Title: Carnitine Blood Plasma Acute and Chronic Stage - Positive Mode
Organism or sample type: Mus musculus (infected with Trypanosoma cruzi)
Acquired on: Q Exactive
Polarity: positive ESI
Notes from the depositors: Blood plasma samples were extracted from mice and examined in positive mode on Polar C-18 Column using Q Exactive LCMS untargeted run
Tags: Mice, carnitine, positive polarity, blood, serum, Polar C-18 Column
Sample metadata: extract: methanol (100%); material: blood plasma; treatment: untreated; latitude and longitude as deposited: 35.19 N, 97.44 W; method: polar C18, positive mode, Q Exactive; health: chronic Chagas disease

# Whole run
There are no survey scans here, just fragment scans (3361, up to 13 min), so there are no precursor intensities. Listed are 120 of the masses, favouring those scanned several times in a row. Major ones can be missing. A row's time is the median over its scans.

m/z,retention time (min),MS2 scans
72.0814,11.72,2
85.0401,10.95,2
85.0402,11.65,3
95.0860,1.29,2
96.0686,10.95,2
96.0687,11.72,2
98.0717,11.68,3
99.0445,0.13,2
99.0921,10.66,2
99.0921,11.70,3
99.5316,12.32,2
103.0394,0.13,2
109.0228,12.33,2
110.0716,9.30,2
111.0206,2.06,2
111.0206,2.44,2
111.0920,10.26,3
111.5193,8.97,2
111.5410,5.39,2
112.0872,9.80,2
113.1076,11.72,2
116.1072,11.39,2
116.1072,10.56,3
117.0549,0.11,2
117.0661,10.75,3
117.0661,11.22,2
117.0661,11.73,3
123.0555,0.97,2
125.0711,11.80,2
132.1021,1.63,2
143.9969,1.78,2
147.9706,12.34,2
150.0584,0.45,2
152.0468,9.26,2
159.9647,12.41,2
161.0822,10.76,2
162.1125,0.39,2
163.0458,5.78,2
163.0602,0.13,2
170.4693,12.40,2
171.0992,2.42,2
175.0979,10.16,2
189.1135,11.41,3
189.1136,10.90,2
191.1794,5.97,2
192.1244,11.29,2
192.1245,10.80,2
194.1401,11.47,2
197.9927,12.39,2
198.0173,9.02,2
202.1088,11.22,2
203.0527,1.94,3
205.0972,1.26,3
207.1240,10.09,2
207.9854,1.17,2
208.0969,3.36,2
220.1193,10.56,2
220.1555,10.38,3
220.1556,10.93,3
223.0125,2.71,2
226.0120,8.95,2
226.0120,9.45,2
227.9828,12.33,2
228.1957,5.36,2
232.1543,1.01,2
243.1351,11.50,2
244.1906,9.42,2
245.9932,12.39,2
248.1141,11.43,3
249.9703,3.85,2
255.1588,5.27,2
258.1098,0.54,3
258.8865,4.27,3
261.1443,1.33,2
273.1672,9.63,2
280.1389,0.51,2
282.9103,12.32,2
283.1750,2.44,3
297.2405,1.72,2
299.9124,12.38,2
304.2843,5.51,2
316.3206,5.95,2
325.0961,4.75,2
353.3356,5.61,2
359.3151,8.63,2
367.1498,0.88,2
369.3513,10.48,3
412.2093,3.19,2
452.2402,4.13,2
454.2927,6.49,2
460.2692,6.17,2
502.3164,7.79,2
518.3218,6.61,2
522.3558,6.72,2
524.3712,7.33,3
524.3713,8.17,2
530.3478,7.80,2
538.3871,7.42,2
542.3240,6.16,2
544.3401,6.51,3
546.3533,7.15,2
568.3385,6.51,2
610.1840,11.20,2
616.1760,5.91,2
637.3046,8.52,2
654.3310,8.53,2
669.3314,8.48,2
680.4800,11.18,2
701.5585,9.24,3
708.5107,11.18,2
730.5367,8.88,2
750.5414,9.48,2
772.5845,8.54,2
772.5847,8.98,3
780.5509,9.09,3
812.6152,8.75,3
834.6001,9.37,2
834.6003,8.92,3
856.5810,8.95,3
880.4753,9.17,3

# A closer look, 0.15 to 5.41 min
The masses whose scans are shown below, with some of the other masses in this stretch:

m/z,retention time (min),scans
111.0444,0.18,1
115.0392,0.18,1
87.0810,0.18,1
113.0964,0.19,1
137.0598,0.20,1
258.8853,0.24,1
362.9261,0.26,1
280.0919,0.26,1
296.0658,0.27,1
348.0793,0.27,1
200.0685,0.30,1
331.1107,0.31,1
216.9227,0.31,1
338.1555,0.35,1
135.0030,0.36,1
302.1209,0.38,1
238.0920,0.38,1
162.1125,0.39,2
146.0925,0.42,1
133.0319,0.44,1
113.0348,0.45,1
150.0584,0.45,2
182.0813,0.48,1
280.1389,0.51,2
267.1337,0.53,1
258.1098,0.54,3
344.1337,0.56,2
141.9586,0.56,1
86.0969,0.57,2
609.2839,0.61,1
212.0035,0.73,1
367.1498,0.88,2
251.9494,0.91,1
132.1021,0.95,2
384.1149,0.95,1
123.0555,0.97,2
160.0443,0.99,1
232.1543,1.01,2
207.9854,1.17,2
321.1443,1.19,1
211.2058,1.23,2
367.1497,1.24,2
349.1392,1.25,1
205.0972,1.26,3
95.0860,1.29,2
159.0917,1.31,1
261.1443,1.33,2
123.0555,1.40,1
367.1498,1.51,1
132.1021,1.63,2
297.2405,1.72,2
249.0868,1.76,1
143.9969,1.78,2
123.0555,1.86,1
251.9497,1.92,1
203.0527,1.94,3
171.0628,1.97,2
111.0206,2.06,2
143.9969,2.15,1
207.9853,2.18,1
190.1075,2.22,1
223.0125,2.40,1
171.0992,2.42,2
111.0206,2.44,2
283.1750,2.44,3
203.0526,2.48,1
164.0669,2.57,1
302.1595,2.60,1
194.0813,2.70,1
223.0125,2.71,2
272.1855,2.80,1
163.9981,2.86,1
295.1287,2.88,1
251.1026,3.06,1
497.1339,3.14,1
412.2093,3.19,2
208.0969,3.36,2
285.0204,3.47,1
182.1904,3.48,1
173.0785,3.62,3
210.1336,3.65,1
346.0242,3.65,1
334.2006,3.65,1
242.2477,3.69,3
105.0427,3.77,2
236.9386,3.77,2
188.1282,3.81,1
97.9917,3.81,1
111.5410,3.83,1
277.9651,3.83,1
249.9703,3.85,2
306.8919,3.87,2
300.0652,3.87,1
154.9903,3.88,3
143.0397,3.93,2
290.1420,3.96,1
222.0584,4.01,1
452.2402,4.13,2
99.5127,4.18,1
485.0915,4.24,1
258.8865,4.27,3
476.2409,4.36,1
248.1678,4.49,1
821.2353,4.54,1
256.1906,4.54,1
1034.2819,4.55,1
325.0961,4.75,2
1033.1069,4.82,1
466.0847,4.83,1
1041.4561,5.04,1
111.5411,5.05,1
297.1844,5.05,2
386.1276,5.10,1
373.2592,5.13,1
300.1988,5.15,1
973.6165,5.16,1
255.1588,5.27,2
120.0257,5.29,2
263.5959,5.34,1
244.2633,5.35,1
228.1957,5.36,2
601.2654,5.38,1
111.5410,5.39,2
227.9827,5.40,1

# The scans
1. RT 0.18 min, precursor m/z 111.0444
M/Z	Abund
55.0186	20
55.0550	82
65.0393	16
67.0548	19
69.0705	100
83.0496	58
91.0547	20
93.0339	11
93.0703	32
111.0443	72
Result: Likely formula C6H6O2 ([M+H]+, ion C6H7O2+).
Peak assignments:
- m/z 111.0443 C6H7O2+ precursor
- m/z 93.0339 C6H5O+ loss of H2O
- m/z 83.0496 C5H7O+ loss of CO
- m/z 67.0548 C5H7+ loss of CO2
- m/z 65.0393 C5H5+ loss of CH2O2
- m/z 55.0550 C4H7+ loss of C2O2
- m/z 55.0186 C3H3O+ loss of C3H4O

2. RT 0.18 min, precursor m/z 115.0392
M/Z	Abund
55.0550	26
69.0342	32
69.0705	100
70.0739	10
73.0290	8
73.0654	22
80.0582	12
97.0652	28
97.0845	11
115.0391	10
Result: Likely formula C5H6O3 ([M+H]+, ion C5H7O3+).

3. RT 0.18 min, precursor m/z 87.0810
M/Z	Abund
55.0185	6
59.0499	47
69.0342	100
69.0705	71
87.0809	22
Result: Likely formula C5H10O ([M+H]+, ion C5H11O+). Likely class: Organooxygen compounds.
Possible structures for C5H10O [M+H]+ (probability):
- 2-methyl-3-buten-2-ol, C=CC(C)(C)O, p=0.36
- Cyclopentanol, OC1CCCC1, p=0.08
- 2-Pentanone, CCCC(C)=O, p=0.03
- Isovaleraldehyde, CC(C)CC=O, p=0.03
- 2-methylbutanal, CCC(C)C=O, p=0.03
- something else, p=0.47
Peak assignments:
- m/z 87.0809 C5H11O+ precursor
- m/z 69.0705 C5H9+ loss of H2O
- m/z 59.0499 C3H7O+ loss of C2H4

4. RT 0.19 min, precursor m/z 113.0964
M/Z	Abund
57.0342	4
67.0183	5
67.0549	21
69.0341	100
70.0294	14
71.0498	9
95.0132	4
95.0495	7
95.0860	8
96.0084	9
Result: Likely formula C7H12O ([M+H]+, ion C7H13O+).
Possible structures for C7H12O [M+H]+ (probability):
- 4-Heptenal, CCC=CCCC=O, p=0.26
- 2-methylcyclohexanone, CC1CCCCC1=O, p=0.07
- 1-Hepten-3-one, C=CC(=O)CCCC, p=0.05
- 1,6-Heptadien-4-ol, C=CCC(O)CC=C, p=0.03
- something else, p=0.59
Peak assignments:
- m/z 95.0860 C7H11+ loss of H2O
- m/z 71.0498 C4H7O+ loss of C3H6
- m/z 69.0341 C4H5O+ loss of C3H8
- m/z 67.0549 C5H7+ loss of C2H6O
- m/z 57.0342 C3H5O+ loss of C4H8

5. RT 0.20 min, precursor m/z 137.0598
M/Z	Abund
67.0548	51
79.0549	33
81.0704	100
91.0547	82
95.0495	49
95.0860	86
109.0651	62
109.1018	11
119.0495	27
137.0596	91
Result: Likely formula C8H8O2 ([M+H]+, ion C8H9O2+).
Possible structures for C8H8O2 [M+H]+ (probability):
- Phenylacetic acid, O=C(O)Cc1ccccc1, p=0.10
- 4-Hydroxyphenylacetaldehyde, O=CCc1ccc(O)cc1, p=0.04
- something else, p=0.86
Peak assignments:
- m/z 137.0596 C8H9O2+ precursor
- m/z 119.0495 C8H7O+ loss of H2O
- m/z 109.0651 C7H9O+ loss of CO
- m/z 95.0495 C6H7O+ loss of C2H2O
- m/z 91.0547 C7H7+ loss of CH2O2
- m/z 81.0704 C6H9+ loss of C2O2
- m/z 79.0549 C6H7+ loss of C2H2O2
- m/z 67.0548 C5H7+ loss of C3H2O2

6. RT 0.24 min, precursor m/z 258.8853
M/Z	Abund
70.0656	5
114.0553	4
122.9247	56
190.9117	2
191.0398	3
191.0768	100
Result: Reads as inorganic or metal-containing ion. This scan alone may not settle the call.

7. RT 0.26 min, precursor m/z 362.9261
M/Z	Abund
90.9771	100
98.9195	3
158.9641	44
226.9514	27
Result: Reads as salt cluster ion.

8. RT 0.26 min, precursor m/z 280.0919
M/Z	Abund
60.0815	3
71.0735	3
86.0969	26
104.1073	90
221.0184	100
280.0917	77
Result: [M+Na]+ of Glycero-3-phosphocholine (C8H20NO6P); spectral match. C[N+](C)(C)CCOP(=O)([O-])OCC(O)CO No standard was run, so an isomer is possible. (Lipids and lipid-like molecules / Glycerophospholipids).
Peak assignments:
- m/z 280.0917 C8H20NNaO6P+ precursor
- m/z 221.0184 C5H11NaO6P+ from *CCOP(=O)([O-])OCC(O)CO
- m/z 104.1073 C5H14NO+ choline
- m/z 86.0969 C5H12N+
- m/z 60.0815 C3H10N+ protonated trimethylamine

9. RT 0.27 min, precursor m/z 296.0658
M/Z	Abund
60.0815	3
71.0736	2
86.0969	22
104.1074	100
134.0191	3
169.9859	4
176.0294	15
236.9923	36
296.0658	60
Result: Appears at about the same time as scan 8, and together they fit one molecule, C8H20NO6P, as [M+Na]+ there and [M+K]+ here. [M+K]+ of C8H20NO6P, probably Glycero-3-phosphocholine, C[N+](C)(C)CCOP(=O)([O-])OCC(O)CO.
Possible structures for C8H20NO6P [M+K]+ (probability):
- Glycero-3-phosphocholine, C[N+](C)(C)CCOP(=O)([O-])OCC(O)CO, p=0.78
- something else, p=0.22
Peak assignments:
- m/z 296.0658 C8H20KNO6P+ precursor
- m/z 236.9923 C5H11KO6P+ from *CCOP(=O)([O-])OCC(O)CO
- m/z 104.1074 C5H14NO+ choline
- m/z 86.0969 C5H12N+

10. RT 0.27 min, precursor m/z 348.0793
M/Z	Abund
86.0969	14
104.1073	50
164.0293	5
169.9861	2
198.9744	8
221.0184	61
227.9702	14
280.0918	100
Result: Fragments with one fitting formula: 104.1073 C5H14NO+, 86.0969 C5H12N+. Possible markers: 104.1073 (choline). No confident formula. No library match.

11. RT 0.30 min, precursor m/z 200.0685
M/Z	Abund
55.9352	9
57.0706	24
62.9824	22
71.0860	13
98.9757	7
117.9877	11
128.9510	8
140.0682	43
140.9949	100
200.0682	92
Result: Likely formula C7H15NO3 ([M+K]+, ion C7H15KNO3+). Another ion of the same compound would help confirm this.
Peak assignments:
- m/z 200.0682 C7H15KNO3+ precursor
- m/z 140.9949 C4H6KO3+ loss of C3H9N
- m/z 71.0860 C5H11+
- m/z 57.0706 C4H9+

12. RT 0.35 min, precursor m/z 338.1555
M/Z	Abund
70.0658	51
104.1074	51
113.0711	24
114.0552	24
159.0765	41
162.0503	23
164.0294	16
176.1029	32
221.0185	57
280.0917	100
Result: Likely formula C12H23N3O8 ([M+H]+, ion C12H24N3O8+).
Possible structures for C12H23N3O8 [M+H]+ (probability):
- NC(=O)NCCCC(NC1OC(CO)C(O)C(O)C1O)C(=O)O, p=0.21
- NC(=O)NCCCC(NC(C=O)C(O)C(O)C(O)CO)C(=O)O (in silico), p=0.03
- something else, p=0.76
Peak assignments:
- m/z 176.1029 C6H14N3O3+
- m/z 159.0765 C6H11N2O3+
- m/z 114.0552 C5H8NO2+
- m/z 113.0711 C5H9N2O+
- m/z 104.1074 C5H14NO+
- m/z 70.0658 C4H8N+

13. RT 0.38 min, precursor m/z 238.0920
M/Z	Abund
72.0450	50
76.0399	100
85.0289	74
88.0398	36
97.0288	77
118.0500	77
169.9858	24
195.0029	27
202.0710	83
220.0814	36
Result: Likely formula C8H15NO7 ([M+H]+, ion C8H16NO7+).
Possible structures for C8H15NO7 [M+H]+ (probability):
- O=C(O)CNC1OC(CO)C(O)C(O)C1O, p=0.18
- O=C(O)CNC(CO)C(=O)C(O)C(O)CO (in silico), p=0.04
- N-(1-deoxy-fructopyranos-1-yl)glycine betaine, O=C(O)CNCC1(O)OCC(O)C(O)C1O, p=0.04
- something else, p=0.74
Peak assignments:
- m/z 220.0814 C8H14NO6+ loss of H2O
- m/z 202.0710 C8H12NO5+ loss of 2 H2O
- m/z 118.0500 C4H8NO3+
- m/z 97.0288 C5H5O2+
- m/z 88.0398 C3H6NO2+
- m/z 85.0289 C4H5O2+
- m/z 76.0399 C2H6NO2+
- m/z 72.0450 C3H6NO+

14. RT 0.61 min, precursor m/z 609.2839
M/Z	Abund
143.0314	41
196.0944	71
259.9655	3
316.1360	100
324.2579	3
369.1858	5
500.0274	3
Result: Tentative composition C24H46N2NaO14+. Likely class: Carboxylic acids and derivatives.
Peak assignments:
- m/z 196.0944 C8H15NNaO3+
- m/z 143.0314 C4H8NaO4+

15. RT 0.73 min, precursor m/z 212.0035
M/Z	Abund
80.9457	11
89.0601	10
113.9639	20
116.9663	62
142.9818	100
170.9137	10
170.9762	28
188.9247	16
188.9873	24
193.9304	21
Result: Reads as inorganic or metal-containing ion.

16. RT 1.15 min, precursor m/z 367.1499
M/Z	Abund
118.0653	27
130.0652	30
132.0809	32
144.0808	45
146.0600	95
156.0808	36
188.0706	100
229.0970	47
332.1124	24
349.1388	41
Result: [M+H]+ of C17H22N2O7. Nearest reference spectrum 1-beta-D-Glucopyranosyl-L-tryptophan, NC(Cc1cn(C2OC(CO)C(O)C(O)C2O)c2ccccc12)C(=O)O; the fit is partial, so an isomer is as likely. (Nucleoside and nucleotide analogues).
Peak assignments:
- m/z 332.1124 C17H18NO6+ loss of H2O + NH3
- m/z 229.0970 C13H13N2O2+
- m/z 188.0706 C11H10NO2+
- m/z 156.0808 C11H10N+
- m/z 146.0600 C9H8NO+
- m/z 144.0808 C10H10N+
- m/z 132.0809 C9H10N+
- m/z 130.0652 C9H8N+
- m/z 118.0653 C8H8N+

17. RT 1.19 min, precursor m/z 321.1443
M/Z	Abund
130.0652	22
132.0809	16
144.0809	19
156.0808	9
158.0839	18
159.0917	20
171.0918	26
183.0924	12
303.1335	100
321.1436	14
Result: Formula only (level 4): C16H20N2O5, [M+H]+.
Peak assignments:
- m/z 321.1436 C16H21N2O5+ precursor
- m/z 303.1335 C16H19N2O4+ loss of H2O
- m/z 183.0924 C12H11N2+
- m/z 171.0918 C11H11N2+
- m/z 159.0917 C10H11N2+
- m/z 158.0839 C10H10N2+•
- m/z 156.0808 C11H10N+
- m/z 144.0809 C10H10N+
- m/z 132.0809 C9H10N+
- m/z 130.0652 C9H8N+

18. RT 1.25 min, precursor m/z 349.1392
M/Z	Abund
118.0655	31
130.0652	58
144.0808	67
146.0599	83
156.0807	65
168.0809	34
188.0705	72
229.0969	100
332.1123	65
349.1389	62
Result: Elutes with scan 16, and together they fit one molecule, C17H22N2O7, as [M+H]+ there and [M+H-H2O]+ here. That would make the ion C17H21N2O6+.
Peak assignments:
- m/z 349.1389 C17H21N2O6+ precursor
- m/z 332.1123 C17H18NO6+ loss of NH3
- m/z 229.0969 C13H13N2O2+
- m/z 188.0705 C11H10NO2+
- m/z 168.0809 C12H10N+
- m/z 156.0807 C11H10N+
- m/z 146.0599 C9H8NO+
- m/z 144.0808 C10H10N+
- m/z 130.0652 C9H8N+
- m/z 118.0655 C8H8N+

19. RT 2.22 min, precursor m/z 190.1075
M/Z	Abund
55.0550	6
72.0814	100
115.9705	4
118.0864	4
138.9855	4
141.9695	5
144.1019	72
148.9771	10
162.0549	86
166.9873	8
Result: Composition C8H16NO4+; not identified further. Likely class: Carboxylic acids and derivatives.
Peak assignments:
- m/z 144.1019 C7H14NO2+ loss of CH2O2
- m/z 118.0864 C5H12NO2+ loss of C3H4O2
- m/z 72.0814 C4H10N+
- m/z 55.0550 C4H7+

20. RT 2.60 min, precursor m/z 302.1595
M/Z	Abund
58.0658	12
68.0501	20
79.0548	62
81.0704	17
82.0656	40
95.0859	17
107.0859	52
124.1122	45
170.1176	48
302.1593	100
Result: Precursor ion composition C14H24NO6+; no structure assigned.
Peak assignments:
- m/z 302.1593 C14H24NO6+ precursor
- m/z 170.1176 C9H16NO2+
- m/z 124.1122 C8H14N+
- m/z 107.0859 C8H11+
- m/z 95.0859 C7H11+
- m/z 82.0656 C5H8N+
- m/z 81.0704 C6H9+
- m/z 79.0548 C6H7+
- m/z 68.0501 C4H6N+
- m/z 58.0658 C3H8N+

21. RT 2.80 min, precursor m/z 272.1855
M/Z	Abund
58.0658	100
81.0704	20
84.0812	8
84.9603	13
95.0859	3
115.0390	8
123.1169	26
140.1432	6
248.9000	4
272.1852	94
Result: Likely formula C14H25NO4 ([M+H]+, ion C14H26NO4+). Likely class: Fatty Acyls.
Possible structures for C14H25NO4 [M+H]+ (probability):
- COC(=O)CCC(=O)OC1CC(C)(C)NC(C)(C)C1, p=0.25
- CC1(C)CC(OC(=O)CCCC(=O)O)CC(C)(C)N1, p=0.23
- CC(CC(=O)OC1CC(C)(C)NC(C)(C)C1)C(=O)O, p=0.04
- something else, p=0.48
Peak assignments:
- m/z 272.1852 C14H26NO4+ precursor
- m/z 140.1432 C9H18N+
- m/z 123.1169 C9H15+
- m/z 115.0390 C5H7O3+
- m/z 84.0812 C5H10N+
- m/z 81.0704 C6H9+
- m/z 58.0658 C3H8N+

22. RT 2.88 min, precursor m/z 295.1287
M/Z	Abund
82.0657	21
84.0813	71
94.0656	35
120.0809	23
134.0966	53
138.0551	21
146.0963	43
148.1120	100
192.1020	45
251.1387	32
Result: Tentative composition C14H19N2O5+. Likely class: Carboxylic acids and derivatives.
Peak assignments:
- m/z 251.1387 C13H19N2O3+ loss of CO2
- m/z 192.1020 C11H14NO2+
- m/z 148.1120 C10H14N+
- m/z 146.0963 C10H12N+
- m/z 138.0551 C7H8NO2+
- m/z 134.0966 C9H12N+
- m/z 120.0809 C8H10N+
- m/z 94.0656 C6H8N+
- m/z 84.0813 C5H10N+
- m/z 82.0657 C5H8N+

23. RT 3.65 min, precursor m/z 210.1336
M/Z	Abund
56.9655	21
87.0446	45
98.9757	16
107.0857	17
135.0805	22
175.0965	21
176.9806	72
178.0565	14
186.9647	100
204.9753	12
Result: Tentative composition C8H20NO5+. This spectrum alone may not be enough to confirm it. Some main peaks are unassigned, so the spectrum may be mixed.

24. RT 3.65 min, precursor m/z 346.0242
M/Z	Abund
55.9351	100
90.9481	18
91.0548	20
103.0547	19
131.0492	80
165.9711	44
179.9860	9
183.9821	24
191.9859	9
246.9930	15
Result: Fragments with one fitting formula: 103.0547 C8H7+, 91.0548 C7H7+. Possible markers: 91.0548 (benzyl or tropylium). No confident formula. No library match.

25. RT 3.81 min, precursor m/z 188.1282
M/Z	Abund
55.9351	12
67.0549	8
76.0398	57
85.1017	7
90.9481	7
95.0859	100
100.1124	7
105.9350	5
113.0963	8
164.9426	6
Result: Likely formula C9H17NO3 ([M+H]+, ion C9H18NO3+). Likely class: Carboxylic acids and derivatives.
Possible structures for C9H17NO3 [M+H]+ (probability):
- N-Heptanoylglycine, CCCCCCC(=O)NCC(=O)O, p=0.09
- 4-methylhexanoylglycine, CCC(C)CCC(=O)NCC(=O)O, p=0.07
- something else, p=0.84
Peak assignments:
- m/z 113.0963 C7H13O+ loss of C2H5NO2
- m/z 100.1124 C6H14N+ loss of C3H4O3
- m/z 95.0859 C7H11+ loss of C2H7NO3
- m/z 85.1017 C6H13+
- m/z 76.0398 C2H6NO2+
- m/z 67.0549 C5H7+

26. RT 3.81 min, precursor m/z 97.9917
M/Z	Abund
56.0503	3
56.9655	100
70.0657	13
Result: Reads as inorganic or metal-containing ion. This scan alone may not settle the call.

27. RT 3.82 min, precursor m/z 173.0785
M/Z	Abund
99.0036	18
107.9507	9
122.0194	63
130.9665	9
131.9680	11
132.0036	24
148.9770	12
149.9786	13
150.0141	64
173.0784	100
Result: Composition C6H14NaO4+; not identified further. Another ion of the same compound would help confirm this. Some main peaks are unassigned, so the spectrum may be mixed.

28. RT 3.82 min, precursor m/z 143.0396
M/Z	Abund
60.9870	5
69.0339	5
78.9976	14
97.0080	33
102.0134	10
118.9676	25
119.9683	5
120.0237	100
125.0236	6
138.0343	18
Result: Fragments with one fitting formula: 69.0339 C4H5O+. No confident formula. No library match.

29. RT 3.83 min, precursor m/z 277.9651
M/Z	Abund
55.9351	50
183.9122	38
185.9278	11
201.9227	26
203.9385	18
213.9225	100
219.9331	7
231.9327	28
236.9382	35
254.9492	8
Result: Reads as inorganic or metal-containing ion.

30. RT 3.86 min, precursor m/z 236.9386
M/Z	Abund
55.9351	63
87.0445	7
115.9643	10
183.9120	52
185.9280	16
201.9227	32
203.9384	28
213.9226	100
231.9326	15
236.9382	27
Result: Reads as inorganic or metal-containing ion.

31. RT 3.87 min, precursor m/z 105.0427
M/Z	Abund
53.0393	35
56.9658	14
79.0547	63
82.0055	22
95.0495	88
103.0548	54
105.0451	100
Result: Tentative composition C4H6N2Na+. Another ion of the same compound would help confirm this.

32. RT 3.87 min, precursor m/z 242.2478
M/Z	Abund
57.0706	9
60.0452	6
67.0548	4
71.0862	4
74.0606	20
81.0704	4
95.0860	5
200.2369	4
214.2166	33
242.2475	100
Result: Likely formula C15H31NO ([M+H]+, ion C15H32NO+).
Peak assignments:
- m/z 242.2475 C15H32NO+ precursor
- m/z 214.2166 C13H28NO+ loss of C2H4
- m/z 200.2369 C13H30N+ loss of C2H2O
- m/z 95.0860 C7H11+
- m/z 81.0704 C6H9+
- m/z 74.0606 C3H8NO+
- m/z 71.0862 C5H11+
- m/z 67.0548 C5H7+
- m/z 60.0452 C2H6NO+
- m/z 57.0706 C4H9+

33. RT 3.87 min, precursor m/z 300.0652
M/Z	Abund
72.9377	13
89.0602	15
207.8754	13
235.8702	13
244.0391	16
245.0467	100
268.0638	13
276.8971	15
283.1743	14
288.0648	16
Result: Reads as iron adduct ion (FeC13H19NO2Na+).

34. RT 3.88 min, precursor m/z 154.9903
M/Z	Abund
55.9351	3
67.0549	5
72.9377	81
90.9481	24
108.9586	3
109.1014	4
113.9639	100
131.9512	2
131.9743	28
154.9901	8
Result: Reads as inorganic or metal-containing ion.

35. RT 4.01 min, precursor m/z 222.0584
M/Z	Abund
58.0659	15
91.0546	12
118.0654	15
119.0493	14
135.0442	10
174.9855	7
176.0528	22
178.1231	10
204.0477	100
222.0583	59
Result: Likely formula C11H11NO2S ([M+H]+, ion C11H12NO2S+).
Possible structures for C11H11NO2S [M+H]+ (probability):
- 4-(1,3-benzothiazol-2-yl)butanoic acid, O=C(O)CCCc1nc2ccccc2s1, p=0.20
- something else, p=0.80
Peak assignments:
- m/z 222.0583 C11H12NO2S+ precursor
- m/z 204.0477 C11H10NOS+ loss of H2O
- m/z 176.0528 C10H10NS+ loss of CH2O2
- m/z 135.0442 C8H7O2+ loss of C3H5NS
- m/z 119.0493 C8H7O+
- m/z 118.0654 C8H8N+
- m/z 91.0546 C7H7+
- m/z 58.0659 C3H8N+

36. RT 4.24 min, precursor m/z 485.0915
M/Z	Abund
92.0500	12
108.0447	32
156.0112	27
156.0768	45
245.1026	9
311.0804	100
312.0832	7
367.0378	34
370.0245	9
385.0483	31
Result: Fragments with one fitting formula: 156.0768 C6H10N3O2+, 108.0447 C6H6NO+, 92.0500 C6H6N+. No confident formula. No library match.

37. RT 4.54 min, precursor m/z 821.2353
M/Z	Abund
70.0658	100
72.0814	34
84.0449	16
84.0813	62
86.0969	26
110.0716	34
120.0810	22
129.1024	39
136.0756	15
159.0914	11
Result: Fragments with one fitting formula: 159.0914 C10H11N2+, 129.1024 C6H13N2O+, 120.0810 C8H10N+, 110.0716 C5H8N3+, 86.0969 C5H12N+, 84.0813 C5H10N+, 84.0449 C4H6NO+, 72.0814 C4H10N+, 70.0658 C4H8N+. Possible markers: 120.0810 (phenylalanine immonium), 110.0716 (histidine immonium), 86.0969 (leucine or isoleucine immonium). No confident formula. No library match.

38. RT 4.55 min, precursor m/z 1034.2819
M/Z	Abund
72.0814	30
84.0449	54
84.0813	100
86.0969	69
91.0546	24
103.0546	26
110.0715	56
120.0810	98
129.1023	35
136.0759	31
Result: Fragments with one fitting formula: 136.0759 C8H10NO+, 120.0810 C8H10N+, 110.0715 C5H8N3+, 103.0546 C8H7+, 91.0546 C7H7+, 86.0969 C5H12N+, 84.0813 C5H10N+, 84.0449 C4H6NO+, 72.0814 C4H10N+. Possible markers: 136.0759 (tyrosine immonium), 120.0810 (phenylalanine immonium), 110.0715 (histidine immonium). No confident formula. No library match.

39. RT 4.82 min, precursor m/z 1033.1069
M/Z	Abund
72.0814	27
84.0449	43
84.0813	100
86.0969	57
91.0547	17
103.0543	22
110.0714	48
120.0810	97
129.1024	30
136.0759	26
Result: Fragments with one fitting formula: 136.0759 C8H10NO+, 129.1024 C6H13N2O+, 120.0810 C8H10N+, 110.0714 C5H8N3+, 103.0543 C8H7+, 91.0547 C7H7+, 86.0969 C5H12N+, 84.0813 C5H10N+, 84.0449 C4H6NO+, 72.0814 C4H10N+. Possible markers: 136.0759 (tyrosine immonium), 120.0810 (phenylalanine immonium), 110.0714 (histidine immonium). No confident formula. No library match.

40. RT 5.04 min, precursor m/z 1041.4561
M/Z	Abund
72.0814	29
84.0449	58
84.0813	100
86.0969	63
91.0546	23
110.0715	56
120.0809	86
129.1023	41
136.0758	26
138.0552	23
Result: Fragments with one fitting formula: 138.0552 C7H8NO2+, 136.0758 C8H10NO+, 129.1023 C6H13N2O+, 120.0809 C8H10N+, 110.0715 C5H8N3+, 91.0546 C7H7+, 86.0969 C5H12N+, 84.0813 C5H10N+, 84.0449 C4H6NO+, 72.0814 C4H10N+. Possible markers: 136.0758 (tyrosine immonium), 120.0809 (phenylalanine immonium), 110.0715 (histidine immonium). No confident formula. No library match.

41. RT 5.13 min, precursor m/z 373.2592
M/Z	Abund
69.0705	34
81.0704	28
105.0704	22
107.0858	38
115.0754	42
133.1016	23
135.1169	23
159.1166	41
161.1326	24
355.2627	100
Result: Likely formula C20H36O6 ([M+H]+, ion C20H37O6+). Likely class: Fatty Acyls. This scan alone may not settle the call.
Peak assignments:
- m/z 161.1326 C12H17+
- m/z 159.1166 C12H15+
- m/z 135.1169 C10H15+
- m/z 133.1016 C10H13+
- m/z 115.0754 C6H11O2+
- m/z 107.0858 C8H11+
- m/z 105.0704 C8H9+
- m/z 81.0704 C6H9+
- m/z 69.0705 C5H9+

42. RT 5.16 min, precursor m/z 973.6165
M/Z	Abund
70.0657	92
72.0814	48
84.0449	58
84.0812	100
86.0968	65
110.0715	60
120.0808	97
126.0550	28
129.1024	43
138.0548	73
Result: Fragments with one fitting formula: 129.1024 C6H13N2O+, 120.0808 C8H10N+, 110.0715 C5H8N3+, 86.0968 C5H12N+, 84.0812 C5H10N+, 84.0449 C4H6NO+, 72.0814 C4H10N+, 70.0657 C4H8N+. Possible markers: 120.0808 (phenylalanine immonium), 110.0715 (histidine immonium), 86.0968 (leucine or isoleucine immonium). No confident formula. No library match.

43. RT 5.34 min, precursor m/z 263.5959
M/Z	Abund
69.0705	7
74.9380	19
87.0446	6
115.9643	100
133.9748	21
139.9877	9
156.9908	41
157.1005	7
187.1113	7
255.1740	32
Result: No confident formula. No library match.

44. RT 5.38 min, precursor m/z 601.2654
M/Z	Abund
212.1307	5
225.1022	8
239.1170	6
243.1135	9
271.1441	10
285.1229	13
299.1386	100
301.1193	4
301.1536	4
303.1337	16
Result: Composition C33H37N4O7+; not identified further. Likely class: Tetrapyrroles and derivatives.
Peak assignments:
- m/z 303.1337 C16H19N2O4+
- m/z 301.1193 C16H17N2O4+
- m/z 299.1386 C17H19N2O3+
- m/z 285.1229 C16H17N2O3+
- m/z 271.1441 C16H19N2O2+
- m/z 243.1135 C14H15N2O2+
- m/z 225.1022 C14H13N2O+

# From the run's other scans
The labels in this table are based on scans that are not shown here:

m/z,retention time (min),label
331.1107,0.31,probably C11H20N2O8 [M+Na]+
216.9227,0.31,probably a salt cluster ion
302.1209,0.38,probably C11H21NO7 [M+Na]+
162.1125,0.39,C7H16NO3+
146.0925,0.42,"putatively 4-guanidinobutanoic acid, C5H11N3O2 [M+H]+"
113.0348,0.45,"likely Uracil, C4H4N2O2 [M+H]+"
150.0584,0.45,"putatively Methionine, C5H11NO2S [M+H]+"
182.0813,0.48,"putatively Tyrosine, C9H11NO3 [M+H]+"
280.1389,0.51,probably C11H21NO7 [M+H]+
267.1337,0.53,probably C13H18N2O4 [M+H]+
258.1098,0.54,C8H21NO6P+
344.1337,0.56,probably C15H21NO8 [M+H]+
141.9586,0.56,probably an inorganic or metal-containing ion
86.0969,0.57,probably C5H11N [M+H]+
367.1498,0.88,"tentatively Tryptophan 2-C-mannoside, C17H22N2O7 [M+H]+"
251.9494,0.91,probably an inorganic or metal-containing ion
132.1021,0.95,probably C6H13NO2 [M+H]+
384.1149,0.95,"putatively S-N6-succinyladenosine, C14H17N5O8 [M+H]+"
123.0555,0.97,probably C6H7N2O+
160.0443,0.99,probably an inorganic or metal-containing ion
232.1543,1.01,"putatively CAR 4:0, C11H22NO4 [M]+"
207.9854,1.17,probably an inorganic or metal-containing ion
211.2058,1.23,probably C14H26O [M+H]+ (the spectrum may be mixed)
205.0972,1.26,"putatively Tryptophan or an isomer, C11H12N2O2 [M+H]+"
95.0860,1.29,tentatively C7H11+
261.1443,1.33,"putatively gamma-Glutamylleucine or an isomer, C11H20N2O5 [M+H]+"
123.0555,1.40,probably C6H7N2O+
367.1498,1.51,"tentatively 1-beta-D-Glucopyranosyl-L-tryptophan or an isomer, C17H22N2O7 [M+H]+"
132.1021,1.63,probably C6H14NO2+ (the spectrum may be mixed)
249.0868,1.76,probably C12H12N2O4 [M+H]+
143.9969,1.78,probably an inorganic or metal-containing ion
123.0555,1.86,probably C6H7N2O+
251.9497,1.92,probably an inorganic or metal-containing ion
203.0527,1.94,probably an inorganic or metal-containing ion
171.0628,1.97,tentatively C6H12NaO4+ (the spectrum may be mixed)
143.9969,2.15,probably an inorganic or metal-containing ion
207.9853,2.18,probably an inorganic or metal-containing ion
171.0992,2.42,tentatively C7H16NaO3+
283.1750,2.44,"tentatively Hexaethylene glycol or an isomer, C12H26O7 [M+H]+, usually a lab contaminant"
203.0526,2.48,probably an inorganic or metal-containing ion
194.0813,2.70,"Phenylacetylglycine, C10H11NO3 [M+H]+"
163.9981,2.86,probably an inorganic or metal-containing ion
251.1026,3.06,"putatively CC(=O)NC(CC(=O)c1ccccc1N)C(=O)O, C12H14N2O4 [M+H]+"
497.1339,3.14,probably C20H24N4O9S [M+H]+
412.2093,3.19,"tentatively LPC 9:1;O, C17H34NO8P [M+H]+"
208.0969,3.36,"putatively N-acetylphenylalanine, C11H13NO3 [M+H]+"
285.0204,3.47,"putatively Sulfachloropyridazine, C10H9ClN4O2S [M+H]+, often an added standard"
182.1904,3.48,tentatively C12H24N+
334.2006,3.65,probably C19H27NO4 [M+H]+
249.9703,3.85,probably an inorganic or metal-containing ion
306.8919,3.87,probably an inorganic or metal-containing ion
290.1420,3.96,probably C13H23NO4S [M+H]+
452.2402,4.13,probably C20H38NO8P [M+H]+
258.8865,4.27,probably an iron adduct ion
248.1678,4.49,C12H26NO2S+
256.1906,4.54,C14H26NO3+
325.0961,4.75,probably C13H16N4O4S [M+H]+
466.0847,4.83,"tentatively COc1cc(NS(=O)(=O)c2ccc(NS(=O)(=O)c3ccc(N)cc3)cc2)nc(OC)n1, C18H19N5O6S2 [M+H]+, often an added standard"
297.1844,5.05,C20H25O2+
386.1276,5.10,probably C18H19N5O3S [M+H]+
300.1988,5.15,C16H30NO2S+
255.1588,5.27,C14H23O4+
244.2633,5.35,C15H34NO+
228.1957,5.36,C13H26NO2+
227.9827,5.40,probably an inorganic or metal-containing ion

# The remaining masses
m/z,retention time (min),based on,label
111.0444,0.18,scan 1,probably C6H6O2 [M+H]+
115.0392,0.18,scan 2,probably C5H6O3 [M+H]+
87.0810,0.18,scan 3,probably C5H10O [M+H]+
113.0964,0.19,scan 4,probably C7H12O [M+H]+
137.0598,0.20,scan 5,probably C8H8O2 [M+H]+
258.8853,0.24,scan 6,probably an inorganic or metal-containing ion
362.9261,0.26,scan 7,probably a salt cluster ion
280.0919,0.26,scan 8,"putatively Glycero-3-phosphocholine, C8H20NO6P [M+Na]+"
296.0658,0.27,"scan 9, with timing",probably [M+K]+ of the molecule that gives 280.0919 (putatively Glycero-3-phosphocholine)
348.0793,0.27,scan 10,not assigned
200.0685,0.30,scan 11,probably C7H15NO3 [M+K]+
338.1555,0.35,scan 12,probably C12H23N3O8 [M+H]+
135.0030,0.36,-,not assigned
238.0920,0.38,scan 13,probably C8H15NO7 [M+H]+
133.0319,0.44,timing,probably [M+H-NH3]+ of the molecule that gives 150.0584 (putatively Methionine)
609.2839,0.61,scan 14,tentatively C24H46N2NaO14+
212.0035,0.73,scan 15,probably an inorganic or metal-containing ion
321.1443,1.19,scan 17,probably C16H20N2O5 [M+H]+
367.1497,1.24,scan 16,"tentatively 1-beta-D-Glucopyranosyl-L-tryptophan or an isomer, C17H22N2O7 [M+H]+"
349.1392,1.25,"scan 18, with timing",probably [M+H-H2O]+ of the molecule that gives 367.1497 (tentatively 1-beta-D-Glucopyranosyl-L-tryptophan or an isomer)
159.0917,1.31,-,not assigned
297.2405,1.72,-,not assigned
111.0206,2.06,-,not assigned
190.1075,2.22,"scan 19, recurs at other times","C8H16NO4+ (perhaps background, or a peak's tail)"
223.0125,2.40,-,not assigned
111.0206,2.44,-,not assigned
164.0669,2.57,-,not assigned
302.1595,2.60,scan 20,C14H24NO6+
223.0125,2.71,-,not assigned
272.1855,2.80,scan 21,probably C14H25NO4 [M+H]+
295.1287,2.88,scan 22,tentatively C14H19N2O5+
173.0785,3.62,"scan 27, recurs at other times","probably C6H14NaO4+ (the spectrum may be mixed) (perhaps background, or a peak's tail)"
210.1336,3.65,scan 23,tentatively C8H20NO5+ (the spectrum may be mixed)
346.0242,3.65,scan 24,not assigned
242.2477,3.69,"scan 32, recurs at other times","probably C15H31NO [M+H]+ (perhaps background, or a peak's tail)"
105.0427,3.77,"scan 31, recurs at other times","tentatively C4H6N2Na+ (perhaps background, or a peak's tail)"
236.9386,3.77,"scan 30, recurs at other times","probably an inorganic or metal-containing ion (perhaps background, or a peak's tail)"
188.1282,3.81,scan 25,probably C9H17NO3 [M+H]+
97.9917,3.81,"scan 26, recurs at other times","probably an inorganic or metal-containing ion (perhaps background, or a peak's tail)"
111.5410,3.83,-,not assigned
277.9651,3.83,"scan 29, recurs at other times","probably an inorganic or metal-containing ion (perhaps background, or a peak's tail)"
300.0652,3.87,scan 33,probably an iron adduct ion
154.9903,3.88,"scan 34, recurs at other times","probably an inorganic or metal-containing ion (perhaps background, or a peak's tail)"
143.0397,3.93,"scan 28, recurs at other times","not assigned (perhaps background, or a peak's tail)"
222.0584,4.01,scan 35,probably C11H11NO2S [M+H]+
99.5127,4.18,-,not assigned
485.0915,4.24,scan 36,not assigned
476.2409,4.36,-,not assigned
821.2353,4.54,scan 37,not assigned
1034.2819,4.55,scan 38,not assigned
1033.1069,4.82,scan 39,not assigned
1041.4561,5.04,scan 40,not assigned
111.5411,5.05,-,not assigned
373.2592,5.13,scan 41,probably C20H36O6 [M+H]+
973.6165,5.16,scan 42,not assigned
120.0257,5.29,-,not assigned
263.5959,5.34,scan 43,not assigned
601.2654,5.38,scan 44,C33H37N4O7+
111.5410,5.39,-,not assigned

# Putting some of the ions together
- At 0.26 min, 2 masses probably come from one molecule, putatively Glycero-3-phosphocholine (C8H20NO6P): 280.0919 [M+Na]+ and 296.0658 [M+K]+.
- At 0.45 min, 2 masses probably come from one molecule, putatively Methionine (C5H11NO2S): 150.0584 [M+H]+ and 133.0319 [M+H-NH3]+.
- At 1.24 min, 2 masses probably come from one molecule, tentatively 1-beta-D-Glucopyranosyl-L-tryptophan or an isomer (C17H22N2O7): 367.1497 [M+H]+ and 349.1392 [M+H-H2O]+.